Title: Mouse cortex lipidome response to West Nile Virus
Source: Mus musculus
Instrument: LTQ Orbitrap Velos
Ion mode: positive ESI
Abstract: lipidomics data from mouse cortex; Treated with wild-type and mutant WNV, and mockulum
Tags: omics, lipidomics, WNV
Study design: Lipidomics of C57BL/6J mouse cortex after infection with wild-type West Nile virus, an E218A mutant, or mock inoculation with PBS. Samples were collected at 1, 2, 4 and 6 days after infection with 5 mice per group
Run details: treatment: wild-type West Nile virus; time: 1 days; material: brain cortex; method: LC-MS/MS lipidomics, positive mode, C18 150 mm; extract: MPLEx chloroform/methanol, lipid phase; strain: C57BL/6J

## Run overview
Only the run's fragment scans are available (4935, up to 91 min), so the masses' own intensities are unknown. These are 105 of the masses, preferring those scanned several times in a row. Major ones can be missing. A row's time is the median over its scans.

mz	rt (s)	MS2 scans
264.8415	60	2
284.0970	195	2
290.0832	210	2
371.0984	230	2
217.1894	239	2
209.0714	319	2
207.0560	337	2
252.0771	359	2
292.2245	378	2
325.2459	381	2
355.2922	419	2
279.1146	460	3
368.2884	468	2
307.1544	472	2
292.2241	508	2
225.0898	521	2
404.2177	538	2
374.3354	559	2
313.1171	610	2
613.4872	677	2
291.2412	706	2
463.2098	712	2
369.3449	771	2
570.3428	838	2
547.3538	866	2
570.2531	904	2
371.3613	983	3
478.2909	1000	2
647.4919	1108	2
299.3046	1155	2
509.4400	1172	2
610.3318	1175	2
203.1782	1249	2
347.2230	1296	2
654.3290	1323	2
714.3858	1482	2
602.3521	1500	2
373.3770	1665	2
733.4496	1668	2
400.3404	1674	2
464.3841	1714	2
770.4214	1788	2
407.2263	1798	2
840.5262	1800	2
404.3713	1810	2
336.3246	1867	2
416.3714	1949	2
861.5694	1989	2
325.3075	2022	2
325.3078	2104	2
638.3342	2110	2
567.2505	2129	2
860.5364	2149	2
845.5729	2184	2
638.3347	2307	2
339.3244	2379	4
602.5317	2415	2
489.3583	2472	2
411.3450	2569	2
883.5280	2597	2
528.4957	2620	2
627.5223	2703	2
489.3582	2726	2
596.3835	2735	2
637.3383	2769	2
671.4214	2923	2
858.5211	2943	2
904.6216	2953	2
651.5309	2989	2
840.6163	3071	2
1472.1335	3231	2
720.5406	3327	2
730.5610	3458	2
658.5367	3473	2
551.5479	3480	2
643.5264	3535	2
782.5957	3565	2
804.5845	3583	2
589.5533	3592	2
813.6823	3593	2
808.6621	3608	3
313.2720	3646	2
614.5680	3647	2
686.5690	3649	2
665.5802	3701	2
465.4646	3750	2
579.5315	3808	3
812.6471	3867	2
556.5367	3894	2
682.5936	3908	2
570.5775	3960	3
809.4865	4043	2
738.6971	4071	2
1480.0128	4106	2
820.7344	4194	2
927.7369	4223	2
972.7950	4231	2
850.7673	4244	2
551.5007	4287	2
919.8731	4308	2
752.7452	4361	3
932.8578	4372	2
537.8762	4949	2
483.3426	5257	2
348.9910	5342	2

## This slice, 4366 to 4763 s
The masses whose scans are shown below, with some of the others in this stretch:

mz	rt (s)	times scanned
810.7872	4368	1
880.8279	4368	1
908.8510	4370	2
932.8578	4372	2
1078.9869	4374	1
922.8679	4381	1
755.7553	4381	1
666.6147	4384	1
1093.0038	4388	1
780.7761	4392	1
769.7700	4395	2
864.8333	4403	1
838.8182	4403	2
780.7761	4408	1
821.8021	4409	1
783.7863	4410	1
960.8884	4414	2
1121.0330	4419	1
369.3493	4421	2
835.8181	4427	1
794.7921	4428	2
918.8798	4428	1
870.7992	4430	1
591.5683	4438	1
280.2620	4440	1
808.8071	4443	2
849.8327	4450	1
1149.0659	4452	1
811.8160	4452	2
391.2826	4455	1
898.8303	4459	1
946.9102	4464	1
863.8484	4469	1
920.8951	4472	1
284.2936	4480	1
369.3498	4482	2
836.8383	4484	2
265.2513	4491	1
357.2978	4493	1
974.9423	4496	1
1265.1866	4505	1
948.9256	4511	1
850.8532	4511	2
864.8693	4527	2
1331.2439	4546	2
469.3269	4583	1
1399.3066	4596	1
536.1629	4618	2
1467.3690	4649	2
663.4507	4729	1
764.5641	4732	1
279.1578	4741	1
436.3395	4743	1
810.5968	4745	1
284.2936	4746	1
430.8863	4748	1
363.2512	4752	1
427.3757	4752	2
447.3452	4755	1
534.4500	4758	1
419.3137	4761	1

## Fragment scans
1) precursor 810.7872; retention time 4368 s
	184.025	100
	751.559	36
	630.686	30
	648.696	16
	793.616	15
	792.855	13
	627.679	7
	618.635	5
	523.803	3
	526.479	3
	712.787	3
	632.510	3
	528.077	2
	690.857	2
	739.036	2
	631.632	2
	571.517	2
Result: Best ion formula, uncertain: C51H104NO5+. A better scan would help confirm this.

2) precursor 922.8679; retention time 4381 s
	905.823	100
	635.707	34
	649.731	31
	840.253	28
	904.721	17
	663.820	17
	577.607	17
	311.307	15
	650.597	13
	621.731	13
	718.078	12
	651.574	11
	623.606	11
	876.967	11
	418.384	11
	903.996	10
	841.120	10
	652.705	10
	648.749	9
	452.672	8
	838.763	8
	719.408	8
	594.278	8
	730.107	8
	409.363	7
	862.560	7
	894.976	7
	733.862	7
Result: Best ion formula, uncertain: C58H114NO6+. What was isolated is the M+2 isotope of that ion.

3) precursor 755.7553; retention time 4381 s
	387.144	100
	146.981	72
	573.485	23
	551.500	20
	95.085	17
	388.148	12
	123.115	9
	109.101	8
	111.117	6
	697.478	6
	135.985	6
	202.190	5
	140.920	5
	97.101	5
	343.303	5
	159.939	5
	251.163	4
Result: By mass alone: 111.117 C8H15+, 109.101 C8H13+, 97.101 C7H13+, 95.085 C7H11+. No confident formula. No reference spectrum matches.

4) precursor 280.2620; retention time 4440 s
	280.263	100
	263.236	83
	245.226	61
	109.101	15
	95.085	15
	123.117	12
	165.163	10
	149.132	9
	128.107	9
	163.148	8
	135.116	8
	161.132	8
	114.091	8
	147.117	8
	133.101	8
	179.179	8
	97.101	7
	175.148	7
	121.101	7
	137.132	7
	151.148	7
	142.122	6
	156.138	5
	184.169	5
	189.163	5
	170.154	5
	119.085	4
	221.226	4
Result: Tentatively the lipid FA 18:2 amide (C18H33NO, [M+H]+). (p = 0.64).
Peaks:
- 280.263 C18H34NO+ (precursor)
- 263.236 C18H31O+ (NH3 lost)
- 245.226 C18H29+ (H2O + NH3 lost)
- 221.226 C16H29+ (C2H5NO lost)
- 184.169 C11H22NO+ (C7H12 lost)
- 179.179 C13H23+
- 170.154 C10H20NO+
- 165.163 C12H21+
- 163.148 C12H19+
- 156.138 C9H18NO+
- 151.148 C11H19+
- 149.132 C11H17+
- 147.117 C11H15+
- 142.122 C8H16NO+
- 137.132 C10H17+
- 135.116 C10H15+
- 133.101 C10H13+
- 128.107 C7H14NO+
- 123.117 C9H15+
- 121.101 C9H13+
- 119.085 C9H11+
- 114.091 C6H12NO+
- 109.101 C8H13+
- 97.101 C7H13+
- 95.085 C7H11+

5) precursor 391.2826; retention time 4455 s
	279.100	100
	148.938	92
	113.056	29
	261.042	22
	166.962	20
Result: Best ion formula, uncertain: C24H39O4+. A better scan would help confirm this. Much of the strong signal is not assigned to this ion.

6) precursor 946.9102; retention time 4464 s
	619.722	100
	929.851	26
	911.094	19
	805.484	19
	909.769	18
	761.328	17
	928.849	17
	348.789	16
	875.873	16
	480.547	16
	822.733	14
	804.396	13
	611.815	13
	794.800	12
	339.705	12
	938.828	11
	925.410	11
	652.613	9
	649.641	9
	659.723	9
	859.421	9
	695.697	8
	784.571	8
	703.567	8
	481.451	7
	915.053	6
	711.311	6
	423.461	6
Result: Best ion formula, uncertain: C61H120NO5+. A better scan would help confirm this.

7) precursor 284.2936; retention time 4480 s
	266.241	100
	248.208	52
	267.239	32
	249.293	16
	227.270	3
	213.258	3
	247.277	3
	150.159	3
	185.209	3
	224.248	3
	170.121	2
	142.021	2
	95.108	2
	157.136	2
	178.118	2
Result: Best ion formula, uncertain: C18H38NO+. Much of the strong signal is not assigned to this ion.

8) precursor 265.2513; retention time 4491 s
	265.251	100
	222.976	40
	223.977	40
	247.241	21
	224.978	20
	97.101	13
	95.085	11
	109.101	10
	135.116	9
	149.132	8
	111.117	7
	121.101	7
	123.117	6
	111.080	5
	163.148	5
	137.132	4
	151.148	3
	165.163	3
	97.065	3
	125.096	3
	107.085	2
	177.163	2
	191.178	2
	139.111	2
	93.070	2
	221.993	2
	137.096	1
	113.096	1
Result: The ion is C18H33O+. (p = 1.00). Class: Fatty Acyls.
Peaks:
- 265.251 C18H33O+ (precursor)
- 247.241 C18H31+ (H2O lost)
- 191.178 C14H23+ (C4H10O lost)
- 177.163 C13H21+ (C5H12O lost)
- 165.163 C12H21+
- 163.148 C12H19+
- 151.148 C11H19+
- 149.132 C11H17+
- 139.111 C9H15O+
- 137.132 C10H17+
- 135.116 C10H15+
- 125.096 C8H13O+
- 123.117 C9H15+
- 121.101 C9H13+
- 111.117 C8H15+
- 111.080 C7H11O+
- 109.101 C8H13+
- 107.085 C8H11+
- 97.101 C7H13+
- 97.065 C6H9O+
- 95.085 C7H11+
- 93.070 C7H9+

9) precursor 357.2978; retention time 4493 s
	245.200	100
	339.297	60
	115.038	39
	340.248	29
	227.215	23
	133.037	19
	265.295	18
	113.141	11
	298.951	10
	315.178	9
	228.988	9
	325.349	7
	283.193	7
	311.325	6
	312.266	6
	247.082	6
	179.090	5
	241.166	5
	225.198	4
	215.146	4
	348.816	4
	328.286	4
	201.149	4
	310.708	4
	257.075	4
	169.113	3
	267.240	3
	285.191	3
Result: The ion is C21H41O4+. A better scan would help confirm this. Much of the strong signal is not assigned to this ion.

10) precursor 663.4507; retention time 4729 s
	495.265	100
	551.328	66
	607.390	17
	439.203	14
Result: Likely Tris(2,4-di-tert-butylphenyl)phosphate, CC(C)(C)c1ccc(OP(=O)(Oc2ccc(C(C)(C)C)cc2C(C)(C)C)Oc2ccc(C(C)(C)C)cc2C(C)(C)C)c(C(C)(C)C)c1 (C42H63O4P, [M+H]+). (p = 0.80). Class: Organic phosphoric acids and derivatives.
Ranked candidates for C42H63O4P [M+H]+:
- 0.80 Tris(2,4-di-tert-butylphenyl)phosphate, CC(C)(C)c1ccc(OP(=O)(Oc2ccc(C(C)(C)C)cc2C(C)(C)C)Oc2ccc(C(C)(C)C)cc2C(C)(C)C)c(C(C)(C)C)c1
- 0.04 tris(3,5-ditert-butylphenyl) phosphate, CC(C)(C)c1cc(OP(=O)(Oc2cc(C(C)(C)C)cc(C(C)(C)C)c2)Oc2cc(C(C)(C)C)cc(C(C)(C)C)c2)cc(C(C)(C)C)c1
- 0.16 other
Peaks:
- 607.390 C38H56O4P+ (C4H8 lost)
- 551.328 C34H48O4P+
- 495.265 C30H40O4P+
- 439.203 C26H32O4P+

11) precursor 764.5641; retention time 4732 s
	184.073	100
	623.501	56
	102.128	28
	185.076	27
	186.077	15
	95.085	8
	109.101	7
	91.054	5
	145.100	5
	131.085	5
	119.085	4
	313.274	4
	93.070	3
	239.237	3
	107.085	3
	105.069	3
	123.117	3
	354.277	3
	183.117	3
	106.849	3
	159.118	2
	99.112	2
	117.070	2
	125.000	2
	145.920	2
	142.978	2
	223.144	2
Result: By mass alone: 109.101 C8H13+, 102.128 C6H16N+, 95.085 C7H11+, 91.054 C7H7+. No confident formula. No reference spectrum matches.

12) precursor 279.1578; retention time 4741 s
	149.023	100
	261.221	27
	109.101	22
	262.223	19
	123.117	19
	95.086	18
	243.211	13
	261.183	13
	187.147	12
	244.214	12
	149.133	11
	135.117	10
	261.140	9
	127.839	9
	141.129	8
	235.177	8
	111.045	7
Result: Likely formula C16H22O4 ([M+H]+, ion C16H23O4+). (p = 0.92). Class: Benzene and substituted derivatives. A better scan would help confirm this.
Peaks:
- 187.147 C14H19+ (C2H4O4 lost)
- 149.133 C11H17+
- 149.023 C8H5O3+
- 135.117 C10H15+
- 123.117 C9H15+
- 111.045 C6H7O2+
- 109.101 C8H13+
- 95.086 C7H11+

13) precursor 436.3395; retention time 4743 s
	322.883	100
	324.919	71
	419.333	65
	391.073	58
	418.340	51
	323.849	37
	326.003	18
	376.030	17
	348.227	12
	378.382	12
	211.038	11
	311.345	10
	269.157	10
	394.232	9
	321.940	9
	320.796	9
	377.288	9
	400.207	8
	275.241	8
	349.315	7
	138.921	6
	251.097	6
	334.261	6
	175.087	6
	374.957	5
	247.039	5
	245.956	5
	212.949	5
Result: Best ion formula, uncertain: C26H46NO4+. Much of the strong signal is not assigned to this ion.

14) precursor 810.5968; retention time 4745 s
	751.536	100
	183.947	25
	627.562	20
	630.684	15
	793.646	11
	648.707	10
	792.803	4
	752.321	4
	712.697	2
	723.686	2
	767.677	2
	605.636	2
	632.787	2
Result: Best ion formula, uncertain: C46H85NO8P+. Much of the strong signal is not assigned to this ion.

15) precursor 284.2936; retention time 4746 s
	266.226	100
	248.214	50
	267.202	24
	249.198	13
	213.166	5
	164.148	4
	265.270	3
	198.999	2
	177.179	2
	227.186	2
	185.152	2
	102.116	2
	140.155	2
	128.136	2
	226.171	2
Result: Best ion formula, uncertain: C18H38NO+. Much of the strong signal is not assigned to this ion.

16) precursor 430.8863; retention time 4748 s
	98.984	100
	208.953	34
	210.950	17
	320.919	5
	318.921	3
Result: Reads as inorganic or metal-containing ion. (p = 0.80)

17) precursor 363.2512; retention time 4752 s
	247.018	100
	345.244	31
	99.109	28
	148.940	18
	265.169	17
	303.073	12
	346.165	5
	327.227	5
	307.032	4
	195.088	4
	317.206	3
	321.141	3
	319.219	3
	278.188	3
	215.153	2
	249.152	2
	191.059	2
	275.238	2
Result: Best ion formula, uncertain: C22H35O4+. Much of the strong signal is not assigned to this ion.

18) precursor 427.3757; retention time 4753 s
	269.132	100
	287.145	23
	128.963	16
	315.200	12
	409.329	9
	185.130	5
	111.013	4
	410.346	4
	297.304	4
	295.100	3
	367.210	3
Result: The ion is C26H51O4+. A better scan would help confirm this. Much of the strong signal is not assigned to this ion.

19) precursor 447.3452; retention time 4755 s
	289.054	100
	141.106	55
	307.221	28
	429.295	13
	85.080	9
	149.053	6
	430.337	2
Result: Best ion formula, uncertain: C28H47O4+. A better scan would help confirm this. Much of the strong signal is not assigned to this ion.

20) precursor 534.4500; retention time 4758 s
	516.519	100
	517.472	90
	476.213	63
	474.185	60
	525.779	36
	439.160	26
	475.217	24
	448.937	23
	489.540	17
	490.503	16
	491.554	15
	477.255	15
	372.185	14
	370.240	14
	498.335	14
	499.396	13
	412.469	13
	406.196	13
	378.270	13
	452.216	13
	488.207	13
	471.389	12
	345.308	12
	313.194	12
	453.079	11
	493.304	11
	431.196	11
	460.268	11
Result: Best ion formula, uncertain: C33H60NO4+. A better scan would help confirm this. Much of the strong signal is not assigned to this ion.

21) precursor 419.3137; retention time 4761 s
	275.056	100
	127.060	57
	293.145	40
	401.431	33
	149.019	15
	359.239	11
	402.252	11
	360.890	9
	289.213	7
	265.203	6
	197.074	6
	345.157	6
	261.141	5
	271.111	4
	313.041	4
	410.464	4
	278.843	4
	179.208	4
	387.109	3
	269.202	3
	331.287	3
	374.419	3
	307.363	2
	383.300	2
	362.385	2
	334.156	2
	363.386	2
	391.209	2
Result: Best ion formula, uncertain: C26H43O4+. A better scan would help confirm this. Much of the strong signal is not assigned to this ion.

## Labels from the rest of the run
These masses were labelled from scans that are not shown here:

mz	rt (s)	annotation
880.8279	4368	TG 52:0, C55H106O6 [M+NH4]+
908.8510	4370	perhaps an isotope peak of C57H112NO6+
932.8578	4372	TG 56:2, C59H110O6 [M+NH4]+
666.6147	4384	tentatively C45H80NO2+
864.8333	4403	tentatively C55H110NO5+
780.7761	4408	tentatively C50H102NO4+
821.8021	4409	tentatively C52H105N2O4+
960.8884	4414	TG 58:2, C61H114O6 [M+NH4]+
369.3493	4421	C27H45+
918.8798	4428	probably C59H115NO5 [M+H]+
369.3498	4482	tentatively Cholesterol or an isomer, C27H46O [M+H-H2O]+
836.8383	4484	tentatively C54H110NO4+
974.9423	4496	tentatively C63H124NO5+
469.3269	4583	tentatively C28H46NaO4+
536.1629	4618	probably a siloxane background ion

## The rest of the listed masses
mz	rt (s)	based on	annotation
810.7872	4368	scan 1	tentatively C51H104NO5+
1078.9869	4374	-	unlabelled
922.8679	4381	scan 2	perhaps an isotope peak of C58H114NO6+
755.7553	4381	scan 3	unlabelled
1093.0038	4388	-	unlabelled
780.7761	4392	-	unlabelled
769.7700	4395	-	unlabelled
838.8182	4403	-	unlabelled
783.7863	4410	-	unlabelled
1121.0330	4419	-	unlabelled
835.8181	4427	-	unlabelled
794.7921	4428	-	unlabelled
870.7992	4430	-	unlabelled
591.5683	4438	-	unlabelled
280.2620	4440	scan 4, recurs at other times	tentatively FA 18:2 amide, C18H33NO [M+H]+, usually a lab contaminant (perhaps background, or a peak's tail)
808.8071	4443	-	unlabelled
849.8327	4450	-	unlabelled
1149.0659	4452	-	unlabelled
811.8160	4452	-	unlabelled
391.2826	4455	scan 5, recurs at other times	tentatively C24H39O4+ (the spectrum may be mixed) (perhaps background, or a peak's tail)
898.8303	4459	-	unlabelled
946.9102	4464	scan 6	tentatively C61H120NO5+
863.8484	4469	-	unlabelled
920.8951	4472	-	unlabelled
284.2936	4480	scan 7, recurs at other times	tentatively C18H38NO+ (the spectrum may be mixed) (perhaps background, or a peak's tail)
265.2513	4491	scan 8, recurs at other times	C18H33O+ (perhaps background, or a peak's tail)
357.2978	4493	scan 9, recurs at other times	probably C21H41O4+ (the spectrum may be mixed) (perhaps background, or a peak's tail)
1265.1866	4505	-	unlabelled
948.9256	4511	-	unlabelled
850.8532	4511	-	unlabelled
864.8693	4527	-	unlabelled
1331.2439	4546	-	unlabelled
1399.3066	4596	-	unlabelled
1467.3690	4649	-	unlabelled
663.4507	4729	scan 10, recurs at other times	likely Tris(2,4-di-tert-butylphenyl)phosphate, C42H63O4P [M+H]+, usually a lab contaminant (perhaps background, or a peak's tail)
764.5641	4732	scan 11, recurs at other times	unlabelled (perhaps background, or a peak's tail)
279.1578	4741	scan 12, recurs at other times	probably C16H22O4 [M+H]+ (perhaps background, or a peak's tail)
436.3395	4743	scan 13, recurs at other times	tentatively C26H46NO4+ (the spectrum may be mixed) (perhaps background, or a peak's tail)
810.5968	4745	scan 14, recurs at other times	tentatively C46H85NO8P+ (the spectrum may be mixed) (perhaps background, or a peak's tail)
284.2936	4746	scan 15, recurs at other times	tentatively C18H38NO+ (the spectrum may be mixed) (perhaps background, or a peak's tail)
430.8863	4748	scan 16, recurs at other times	probably an inorganic or metal-containing ion (perhaps background, or a peak's tail)
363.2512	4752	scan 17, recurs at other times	tentatively C22H35O4+ (the spectrum may be mixed) (perhaps background, or a peak's tail)
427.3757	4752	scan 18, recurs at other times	probably C26H51O4+ (the spectrum may be mixed) (perhaps background, or a peak's tail)
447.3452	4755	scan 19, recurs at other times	tentatively C28H47O4+ (the spectrum may be mixed) (perhaps background, or a peak's tail)
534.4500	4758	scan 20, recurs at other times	tentatively C33H60NO4+ (the spectrum may be mixed) (perhaps background, or a peak's tail)
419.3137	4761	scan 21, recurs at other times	tentatively C26H43O4+ (the spectrum may be mixed) (perhaps background, or a peak's tail)